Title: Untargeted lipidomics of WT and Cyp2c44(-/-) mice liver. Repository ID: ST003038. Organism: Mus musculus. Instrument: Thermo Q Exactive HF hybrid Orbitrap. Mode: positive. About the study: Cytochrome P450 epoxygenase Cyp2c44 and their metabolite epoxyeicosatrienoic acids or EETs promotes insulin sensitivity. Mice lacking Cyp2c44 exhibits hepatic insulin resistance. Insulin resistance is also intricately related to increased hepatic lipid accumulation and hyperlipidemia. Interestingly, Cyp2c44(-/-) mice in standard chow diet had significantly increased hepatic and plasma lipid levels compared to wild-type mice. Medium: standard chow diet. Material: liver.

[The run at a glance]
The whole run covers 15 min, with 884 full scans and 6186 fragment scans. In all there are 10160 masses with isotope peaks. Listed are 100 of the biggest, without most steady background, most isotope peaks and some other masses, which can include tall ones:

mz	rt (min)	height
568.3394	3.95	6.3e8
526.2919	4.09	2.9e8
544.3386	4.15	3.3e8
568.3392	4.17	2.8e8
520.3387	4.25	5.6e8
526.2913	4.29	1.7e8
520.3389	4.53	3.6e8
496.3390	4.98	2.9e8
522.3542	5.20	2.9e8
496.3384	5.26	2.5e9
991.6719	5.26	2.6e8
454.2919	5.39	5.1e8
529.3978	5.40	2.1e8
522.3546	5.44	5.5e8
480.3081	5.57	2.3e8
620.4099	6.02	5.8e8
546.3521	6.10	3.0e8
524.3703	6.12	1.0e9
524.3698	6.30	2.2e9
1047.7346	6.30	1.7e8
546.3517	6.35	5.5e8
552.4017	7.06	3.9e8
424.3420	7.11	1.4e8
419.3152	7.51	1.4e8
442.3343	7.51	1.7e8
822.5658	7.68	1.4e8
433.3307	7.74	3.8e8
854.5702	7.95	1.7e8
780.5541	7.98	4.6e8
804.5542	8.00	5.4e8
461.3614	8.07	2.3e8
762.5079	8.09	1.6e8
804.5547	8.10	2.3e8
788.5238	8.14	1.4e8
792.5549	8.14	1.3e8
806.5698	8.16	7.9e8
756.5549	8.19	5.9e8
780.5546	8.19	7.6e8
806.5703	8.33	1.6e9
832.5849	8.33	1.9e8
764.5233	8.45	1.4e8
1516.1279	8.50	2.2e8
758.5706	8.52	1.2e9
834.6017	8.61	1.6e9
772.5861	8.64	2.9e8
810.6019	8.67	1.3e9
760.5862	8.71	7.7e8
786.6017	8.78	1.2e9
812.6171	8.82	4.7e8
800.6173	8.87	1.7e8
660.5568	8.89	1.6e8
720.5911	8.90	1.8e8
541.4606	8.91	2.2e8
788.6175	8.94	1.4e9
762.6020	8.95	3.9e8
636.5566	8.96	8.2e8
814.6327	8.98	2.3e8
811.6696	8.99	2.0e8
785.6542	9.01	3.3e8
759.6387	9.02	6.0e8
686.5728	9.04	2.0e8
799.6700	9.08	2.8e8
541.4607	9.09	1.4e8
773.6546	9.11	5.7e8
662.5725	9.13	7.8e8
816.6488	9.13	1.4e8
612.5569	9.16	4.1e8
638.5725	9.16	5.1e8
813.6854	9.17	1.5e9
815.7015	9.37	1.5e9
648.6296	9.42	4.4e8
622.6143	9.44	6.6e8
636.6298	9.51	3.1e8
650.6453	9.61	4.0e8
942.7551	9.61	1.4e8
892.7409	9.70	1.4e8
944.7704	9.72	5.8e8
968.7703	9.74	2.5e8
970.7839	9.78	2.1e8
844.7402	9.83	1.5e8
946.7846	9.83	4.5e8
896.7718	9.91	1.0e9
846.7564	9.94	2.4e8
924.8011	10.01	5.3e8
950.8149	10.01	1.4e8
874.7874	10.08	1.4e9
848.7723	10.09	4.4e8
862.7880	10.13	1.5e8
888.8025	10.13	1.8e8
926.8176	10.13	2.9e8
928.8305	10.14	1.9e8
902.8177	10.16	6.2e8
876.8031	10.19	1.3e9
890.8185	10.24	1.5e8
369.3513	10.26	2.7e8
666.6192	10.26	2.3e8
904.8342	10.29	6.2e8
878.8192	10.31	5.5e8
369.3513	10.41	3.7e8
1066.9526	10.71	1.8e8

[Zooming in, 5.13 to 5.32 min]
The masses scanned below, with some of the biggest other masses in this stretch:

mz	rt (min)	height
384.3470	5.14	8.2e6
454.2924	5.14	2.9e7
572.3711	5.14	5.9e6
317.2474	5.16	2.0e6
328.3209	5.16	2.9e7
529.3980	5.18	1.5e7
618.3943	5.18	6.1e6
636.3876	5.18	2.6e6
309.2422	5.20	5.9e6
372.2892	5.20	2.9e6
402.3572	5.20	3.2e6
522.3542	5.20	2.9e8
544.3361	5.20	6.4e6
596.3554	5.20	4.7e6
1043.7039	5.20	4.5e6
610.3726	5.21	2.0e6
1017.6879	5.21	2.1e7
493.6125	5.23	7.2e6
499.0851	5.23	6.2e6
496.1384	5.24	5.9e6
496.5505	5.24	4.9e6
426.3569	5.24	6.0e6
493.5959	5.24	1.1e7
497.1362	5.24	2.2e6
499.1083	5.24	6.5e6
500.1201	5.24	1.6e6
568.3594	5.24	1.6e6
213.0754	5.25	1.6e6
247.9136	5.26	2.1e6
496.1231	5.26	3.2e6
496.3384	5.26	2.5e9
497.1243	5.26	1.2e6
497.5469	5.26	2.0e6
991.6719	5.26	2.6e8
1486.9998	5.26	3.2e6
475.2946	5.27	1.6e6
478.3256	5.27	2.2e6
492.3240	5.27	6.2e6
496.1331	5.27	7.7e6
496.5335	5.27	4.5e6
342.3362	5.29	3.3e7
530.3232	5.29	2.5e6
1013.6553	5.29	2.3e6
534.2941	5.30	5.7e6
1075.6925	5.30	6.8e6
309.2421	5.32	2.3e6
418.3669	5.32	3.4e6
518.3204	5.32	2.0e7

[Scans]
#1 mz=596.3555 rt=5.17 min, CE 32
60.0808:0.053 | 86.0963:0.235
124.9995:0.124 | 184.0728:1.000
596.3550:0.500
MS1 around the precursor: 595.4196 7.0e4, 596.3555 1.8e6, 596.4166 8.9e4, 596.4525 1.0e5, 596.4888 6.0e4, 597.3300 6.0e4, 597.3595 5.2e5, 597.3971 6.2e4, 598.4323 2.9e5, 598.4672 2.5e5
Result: Likely the lipid PC 20:1;O2 (C28H54NO10P, [M+H]+). Confidence 0.78.

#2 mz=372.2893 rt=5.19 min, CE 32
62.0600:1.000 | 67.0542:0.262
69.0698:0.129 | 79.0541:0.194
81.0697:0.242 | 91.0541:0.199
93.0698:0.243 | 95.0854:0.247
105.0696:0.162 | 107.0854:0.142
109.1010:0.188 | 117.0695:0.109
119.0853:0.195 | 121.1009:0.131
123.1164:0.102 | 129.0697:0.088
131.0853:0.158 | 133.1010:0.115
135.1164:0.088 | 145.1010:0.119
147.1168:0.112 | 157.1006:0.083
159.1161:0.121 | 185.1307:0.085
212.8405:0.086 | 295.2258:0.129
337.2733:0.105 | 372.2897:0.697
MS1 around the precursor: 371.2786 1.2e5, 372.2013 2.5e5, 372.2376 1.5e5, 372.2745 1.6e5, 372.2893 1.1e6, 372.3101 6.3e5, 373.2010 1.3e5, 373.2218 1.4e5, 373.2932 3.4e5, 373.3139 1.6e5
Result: A weak lead: NAE 22:6, C24H37NO2, [M+H]+. Confidence 0.56. The spectrum may be mixed.

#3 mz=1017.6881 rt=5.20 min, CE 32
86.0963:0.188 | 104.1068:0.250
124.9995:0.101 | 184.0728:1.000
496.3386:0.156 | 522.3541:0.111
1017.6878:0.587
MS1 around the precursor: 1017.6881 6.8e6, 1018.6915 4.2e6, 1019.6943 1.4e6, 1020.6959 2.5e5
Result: Fragments with one fitting formula: 104.1068 C5H14NO+, 86.0963 C5H12N+.

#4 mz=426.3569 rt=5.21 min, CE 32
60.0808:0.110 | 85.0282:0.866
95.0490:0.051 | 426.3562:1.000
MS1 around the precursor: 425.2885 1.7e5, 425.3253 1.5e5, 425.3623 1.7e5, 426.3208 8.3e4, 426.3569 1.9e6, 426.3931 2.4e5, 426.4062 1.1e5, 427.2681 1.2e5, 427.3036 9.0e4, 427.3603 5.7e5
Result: Ion formula C25H48NO4+; adduct and structure open. Confidence 1.00. Likely class: Fatty Acyls.

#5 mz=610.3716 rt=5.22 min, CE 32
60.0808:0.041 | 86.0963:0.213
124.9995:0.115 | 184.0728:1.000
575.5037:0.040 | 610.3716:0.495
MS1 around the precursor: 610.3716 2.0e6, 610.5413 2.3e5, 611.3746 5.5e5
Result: A weak lead: PC 21:1;O2, C29H56NO10P, [M+H]+. Confidence 0.96.

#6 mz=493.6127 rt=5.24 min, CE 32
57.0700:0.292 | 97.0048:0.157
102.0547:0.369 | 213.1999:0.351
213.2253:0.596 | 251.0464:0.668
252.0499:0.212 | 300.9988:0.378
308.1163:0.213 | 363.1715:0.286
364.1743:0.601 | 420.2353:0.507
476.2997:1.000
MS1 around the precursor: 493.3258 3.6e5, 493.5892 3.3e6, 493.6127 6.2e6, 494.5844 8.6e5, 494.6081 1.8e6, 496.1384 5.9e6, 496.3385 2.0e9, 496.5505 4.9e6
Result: Fragments with one fitting formula: 102.0547 C4H8NO2+, 57.0700 C4H9+.

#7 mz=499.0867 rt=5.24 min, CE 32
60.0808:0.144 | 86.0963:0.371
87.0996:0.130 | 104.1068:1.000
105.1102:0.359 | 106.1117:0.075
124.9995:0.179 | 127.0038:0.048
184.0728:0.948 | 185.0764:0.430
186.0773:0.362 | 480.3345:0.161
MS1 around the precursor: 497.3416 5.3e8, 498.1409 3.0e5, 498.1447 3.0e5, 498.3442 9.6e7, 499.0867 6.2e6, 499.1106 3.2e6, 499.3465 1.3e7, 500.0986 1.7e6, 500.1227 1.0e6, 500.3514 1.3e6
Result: Fragments with one fitting formula: 104.1068 C5H14NO+, 86.0963 C5H12N+, 60.0808 C3H10N+. The spectrum may be mixed.

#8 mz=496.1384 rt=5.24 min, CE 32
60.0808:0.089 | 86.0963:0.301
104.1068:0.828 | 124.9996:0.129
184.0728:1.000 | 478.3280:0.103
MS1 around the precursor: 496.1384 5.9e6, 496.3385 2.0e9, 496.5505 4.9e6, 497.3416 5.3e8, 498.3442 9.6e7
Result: Fragments with one fitting formula: 104.1068 C5H14NO+, 86.0963 C5H12N+, 60.0808 C3H10N+. Tentative formulas, best first: C22H27NO10P+, score 0.16. The spectrum may be mixed.

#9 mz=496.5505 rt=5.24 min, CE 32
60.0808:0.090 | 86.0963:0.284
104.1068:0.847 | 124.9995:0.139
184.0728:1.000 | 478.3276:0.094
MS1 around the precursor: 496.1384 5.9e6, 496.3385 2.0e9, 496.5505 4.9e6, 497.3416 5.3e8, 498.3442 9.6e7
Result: Fragments with one fitting formula: 104.1068 C5H14NO+, 86.0963 C5H12N+, 60.0808 C3H10N+. The spectrum may be mixed.

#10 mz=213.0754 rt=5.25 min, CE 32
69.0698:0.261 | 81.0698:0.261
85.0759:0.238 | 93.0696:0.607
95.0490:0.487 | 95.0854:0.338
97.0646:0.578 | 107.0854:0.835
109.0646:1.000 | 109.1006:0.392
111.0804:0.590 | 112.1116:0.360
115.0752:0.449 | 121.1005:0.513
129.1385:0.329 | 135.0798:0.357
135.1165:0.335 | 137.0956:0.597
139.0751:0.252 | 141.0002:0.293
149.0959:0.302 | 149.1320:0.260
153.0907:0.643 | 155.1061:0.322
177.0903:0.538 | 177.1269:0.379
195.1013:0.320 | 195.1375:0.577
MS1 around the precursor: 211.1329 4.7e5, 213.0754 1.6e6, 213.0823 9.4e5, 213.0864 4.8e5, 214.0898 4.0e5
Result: Neutral losses: C2H2O3 to 139.0751. Ion formula probably C10H13O5+. Confidence 0.55.

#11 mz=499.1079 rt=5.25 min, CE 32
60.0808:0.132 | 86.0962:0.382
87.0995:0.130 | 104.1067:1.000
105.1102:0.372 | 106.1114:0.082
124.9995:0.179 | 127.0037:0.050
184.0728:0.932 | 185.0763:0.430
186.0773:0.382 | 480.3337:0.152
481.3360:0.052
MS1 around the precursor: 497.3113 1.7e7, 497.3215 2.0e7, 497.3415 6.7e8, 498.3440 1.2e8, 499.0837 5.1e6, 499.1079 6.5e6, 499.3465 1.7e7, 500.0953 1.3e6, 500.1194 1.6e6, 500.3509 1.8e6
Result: Fragments with one fitting formula: 104.1067 C5H14NO+, 86.0962 C5H12N+, 60.0808 C3H10N+. The spectrum may be mixed.

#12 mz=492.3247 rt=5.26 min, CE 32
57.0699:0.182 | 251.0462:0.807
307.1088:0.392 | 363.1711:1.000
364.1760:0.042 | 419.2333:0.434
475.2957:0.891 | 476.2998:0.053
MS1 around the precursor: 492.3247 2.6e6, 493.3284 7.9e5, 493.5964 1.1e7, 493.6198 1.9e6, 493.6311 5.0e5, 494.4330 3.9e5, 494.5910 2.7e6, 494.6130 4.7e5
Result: Neutral losses: NH3 to 475.2957. Likely bis(2,4-ditert-butylphenyl) hydrogen phosphate, CC(C)(C)c1ccc(OP(=O)(O)Oc2ccc(C(C)(C)C)cc2C(C)(C)C)c(C(C)(C)C)c1 (C28H43O4P, [M+NH4]+). Confidence 0.72. Likely class: Organic phosphoric acids and derivatives.
Chance of each structure for C28H43O4P [M+NH4]+:
  bis(2,4-ditert-butylphenyl) hydrogen phosphate, CC(C)(C)c1ccc(OP(=O)(O)Oc2ccc(C(C)(C)C)cc2C(C)(C)C)c(C(C)(C)C)c1: 0.72
  something else: 0.28

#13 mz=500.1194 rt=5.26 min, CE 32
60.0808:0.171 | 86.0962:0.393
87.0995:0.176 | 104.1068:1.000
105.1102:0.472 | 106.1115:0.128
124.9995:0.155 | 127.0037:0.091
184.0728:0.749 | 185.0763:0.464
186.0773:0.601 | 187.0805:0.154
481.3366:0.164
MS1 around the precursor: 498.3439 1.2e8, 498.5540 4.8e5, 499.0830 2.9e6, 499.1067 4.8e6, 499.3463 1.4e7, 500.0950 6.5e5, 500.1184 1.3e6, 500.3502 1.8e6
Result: Fragments with one fitting formula: 104.1068 C5H14NO+, 86.0962 C5H12N+, 60.0808 C3H10N+. The spectrum may be mixed.

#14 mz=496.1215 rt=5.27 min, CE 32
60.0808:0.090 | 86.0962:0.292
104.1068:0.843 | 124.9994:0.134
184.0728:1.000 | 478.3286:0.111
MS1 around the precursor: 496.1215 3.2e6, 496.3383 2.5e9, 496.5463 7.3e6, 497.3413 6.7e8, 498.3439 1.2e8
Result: Fragments with one fitting formula: 104.1068 C5H14NO+, 86.0962 C5H12N+, 60.0808 C3H10N+. Tentative formulas, best first: C23H23NNaO10+, score 0.40. The spectrum may be mixed.

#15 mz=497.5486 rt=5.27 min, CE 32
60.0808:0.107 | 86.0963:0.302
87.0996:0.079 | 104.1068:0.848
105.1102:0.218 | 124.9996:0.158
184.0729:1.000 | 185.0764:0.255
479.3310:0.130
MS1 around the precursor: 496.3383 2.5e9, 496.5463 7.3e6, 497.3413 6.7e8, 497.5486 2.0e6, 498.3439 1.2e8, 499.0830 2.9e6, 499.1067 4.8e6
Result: Fragments with one fitting formula: 104.1068 C5H14NO+, 86.0963 C5H12N+, 60.0808 C3H10N+. The spectrum may be mixed.

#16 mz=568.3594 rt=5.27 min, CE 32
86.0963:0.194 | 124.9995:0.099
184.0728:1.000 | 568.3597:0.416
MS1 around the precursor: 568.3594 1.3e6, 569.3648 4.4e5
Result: A weak lead: PC 19:0;O, C27H54NO9P, [M+H]+. Confidence 0.50.

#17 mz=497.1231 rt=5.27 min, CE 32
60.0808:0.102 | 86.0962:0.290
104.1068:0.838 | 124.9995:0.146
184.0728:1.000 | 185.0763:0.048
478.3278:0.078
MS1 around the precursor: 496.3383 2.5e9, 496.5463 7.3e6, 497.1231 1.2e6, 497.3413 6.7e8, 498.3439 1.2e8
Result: Fragments with one fitting formula: 104.1068 C5H14NO+, 86.0962 C5H12N+, 60.0808 C3H10N+. The spectrum may be mixed.

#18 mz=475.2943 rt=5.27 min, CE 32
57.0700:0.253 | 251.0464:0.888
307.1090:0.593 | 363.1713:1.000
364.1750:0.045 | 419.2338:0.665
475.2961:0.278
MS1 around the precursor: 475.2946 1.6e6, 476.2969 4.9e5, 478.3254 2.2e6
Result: Elutes with scan 12, whose fragments include this mass, so it may be a piece formed before the scan. From this scan alone: Tentatively bis(2,4-ditert-butylphenyl) hydrogen phosphate, CC(C)(C)c1ccc(OP(=O)(O)Oc2ccc(C(C)(C)C)cc2C(C)(C)C)c(C(C)(C)C)c1 (C28H43O4P, [M+H]+). Confidence 0.58. Likely class: Organic phosphoric acids and derivatives.
Chance of each structure for C28H43O4P [M+H]+:
  bis(2,4-ditert-butylphenyl) hydrogen phosphate, CC(C)(C)c1ccc(OP(=O)(O)Oc2ccc(C(C)(C)C)cc2C(C)(C)C)c(C(C)(C)C)c1: 0.58
  something else: 0.42

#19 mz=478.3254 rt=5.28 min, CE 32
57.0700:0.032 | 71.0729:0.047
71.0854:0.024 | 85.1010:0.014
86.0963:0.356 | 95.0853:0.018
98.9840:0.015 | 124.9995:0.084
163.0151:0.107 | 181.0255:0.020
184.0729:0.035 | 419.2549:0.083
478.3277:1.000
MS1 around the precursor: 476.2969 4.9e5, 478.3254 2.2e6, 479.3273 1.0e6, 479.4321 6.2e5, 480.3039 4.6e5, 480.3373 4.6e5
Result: Fragments with one fitting formula: 86.0963 C5H12N+, 71.0854 C5H11+, 57.0700 C4H9+.

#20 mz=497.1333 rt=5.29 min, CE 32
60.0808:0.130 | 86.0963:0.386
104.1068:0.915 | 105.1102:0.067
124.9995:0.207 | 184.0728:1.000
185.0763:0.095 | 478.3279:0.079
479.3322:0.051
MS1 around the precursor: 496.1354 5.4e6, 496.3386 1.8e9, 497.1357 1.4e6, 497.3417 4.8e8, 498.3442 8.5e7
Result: Fragments with one fitting formula: 104.1068 C5H14NO+, 86.0963 C5H12N+, 60.0808 C3H10N+. The spectrum may be mixed.

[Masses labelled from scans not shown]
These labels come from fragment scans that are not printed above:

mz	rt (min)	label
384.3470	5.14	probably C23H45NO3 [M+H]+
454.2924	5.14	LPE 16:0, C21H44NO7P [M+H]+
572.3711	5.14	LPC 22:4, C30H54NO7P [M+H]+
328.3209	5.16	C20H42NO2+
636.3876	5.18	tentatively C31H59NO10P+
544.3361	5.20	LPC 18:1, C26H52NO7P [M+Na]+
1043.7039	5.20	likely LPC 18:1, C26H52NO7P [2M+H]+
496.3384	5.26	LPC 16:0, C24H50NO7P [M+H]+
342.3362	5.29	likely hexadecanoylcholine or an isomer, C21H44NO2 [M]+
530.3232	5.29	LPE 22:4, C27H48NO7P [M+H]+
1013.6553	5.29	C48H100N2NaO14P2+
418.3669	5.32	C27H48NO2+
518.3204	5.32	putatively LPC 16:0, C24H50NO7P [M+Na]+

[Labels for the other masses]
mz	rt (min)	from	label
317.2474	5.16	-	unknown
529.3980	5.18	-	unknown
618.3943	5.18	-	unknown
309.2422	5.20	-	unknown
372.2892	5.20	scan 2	tentatively NAE 22:6, C24H37NO2 [M+H]+ (the spectrum may be mixed)
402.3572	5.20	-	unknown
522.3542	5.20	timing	probably [M+H]+ of the molecule that gives 544.3361 (LPC 18:1)
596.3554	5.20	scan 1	likely PC 20:1;O2, C28H54NO10P [M+H]+
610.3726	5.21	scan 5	tentatively PC 21:1;O2, C29H56NO10P [M+H]+
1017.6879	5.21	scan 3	unknown
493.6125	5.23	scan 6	unknown
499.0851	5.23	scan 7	unknown
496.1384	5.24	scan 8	unknown
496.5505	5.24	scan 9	unknown
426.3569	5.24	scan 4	C25H48NO4+
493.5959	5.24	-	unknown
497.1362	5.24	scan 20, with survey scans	probably an isotope peak of 496.1331
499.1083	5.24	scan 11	unknown
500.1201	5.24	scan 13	unknown
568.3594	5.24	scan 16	tentatively PC 19:0;O, C27H54NO9P [M+H]+
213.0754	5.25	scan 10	tentatively C10H13O5+
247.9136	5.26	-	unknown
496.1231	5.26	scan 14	unknown
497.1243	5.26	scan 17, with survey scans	probably an isotope peak of 496.1231
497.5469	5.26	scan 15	unknown
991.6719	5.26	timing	probably [2M+H]+ of the molecule that gives 496.3384 (LPC 16:0)
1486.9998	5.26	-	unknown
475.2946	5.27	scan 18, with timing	tentatively bis(2,4-ditert-butylphenyl) hydrogen phosphate, C28H43O4P [M+H]+, usually a lab contaminant, though it may just be an in-source fragment of the molecule that gives 492.3240 (C28H43O4P), usually a lab contaminant
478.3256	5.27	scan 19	unknown
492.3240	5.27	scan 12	likely bis(2,4-ditert-butylphenyl) hydrogen phosphate, C28H43O4P [M+NH4]+, usually a lab contaminant
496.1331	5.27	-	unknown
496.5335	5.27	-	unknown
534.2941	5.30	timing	probably [M+K]+ of the molecule that gives 518.3204 (putatively LPC 16:0)
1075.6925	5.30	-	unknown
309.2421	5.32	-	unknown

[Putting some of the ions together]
- At 5.20 min, 2 masses probably come from one molecule, LPC 18:1 (C26H52NO7P): 544.3361 [M+Na]+ and 522.3542 [M+H]+.
- At 5.26 min, 2 masses probably come from one molecule, LPC 16:0 (C24H50NO7P): 496.3384 [M+H]+ and 991.6719 [2M+H]+.
- At 5.32 min, 2 masses probably come from one molecule, putatively LPC 16:0 (C24H50NO7P): 518.3204 [M+Na]+ and 534.2941 [M+K]+.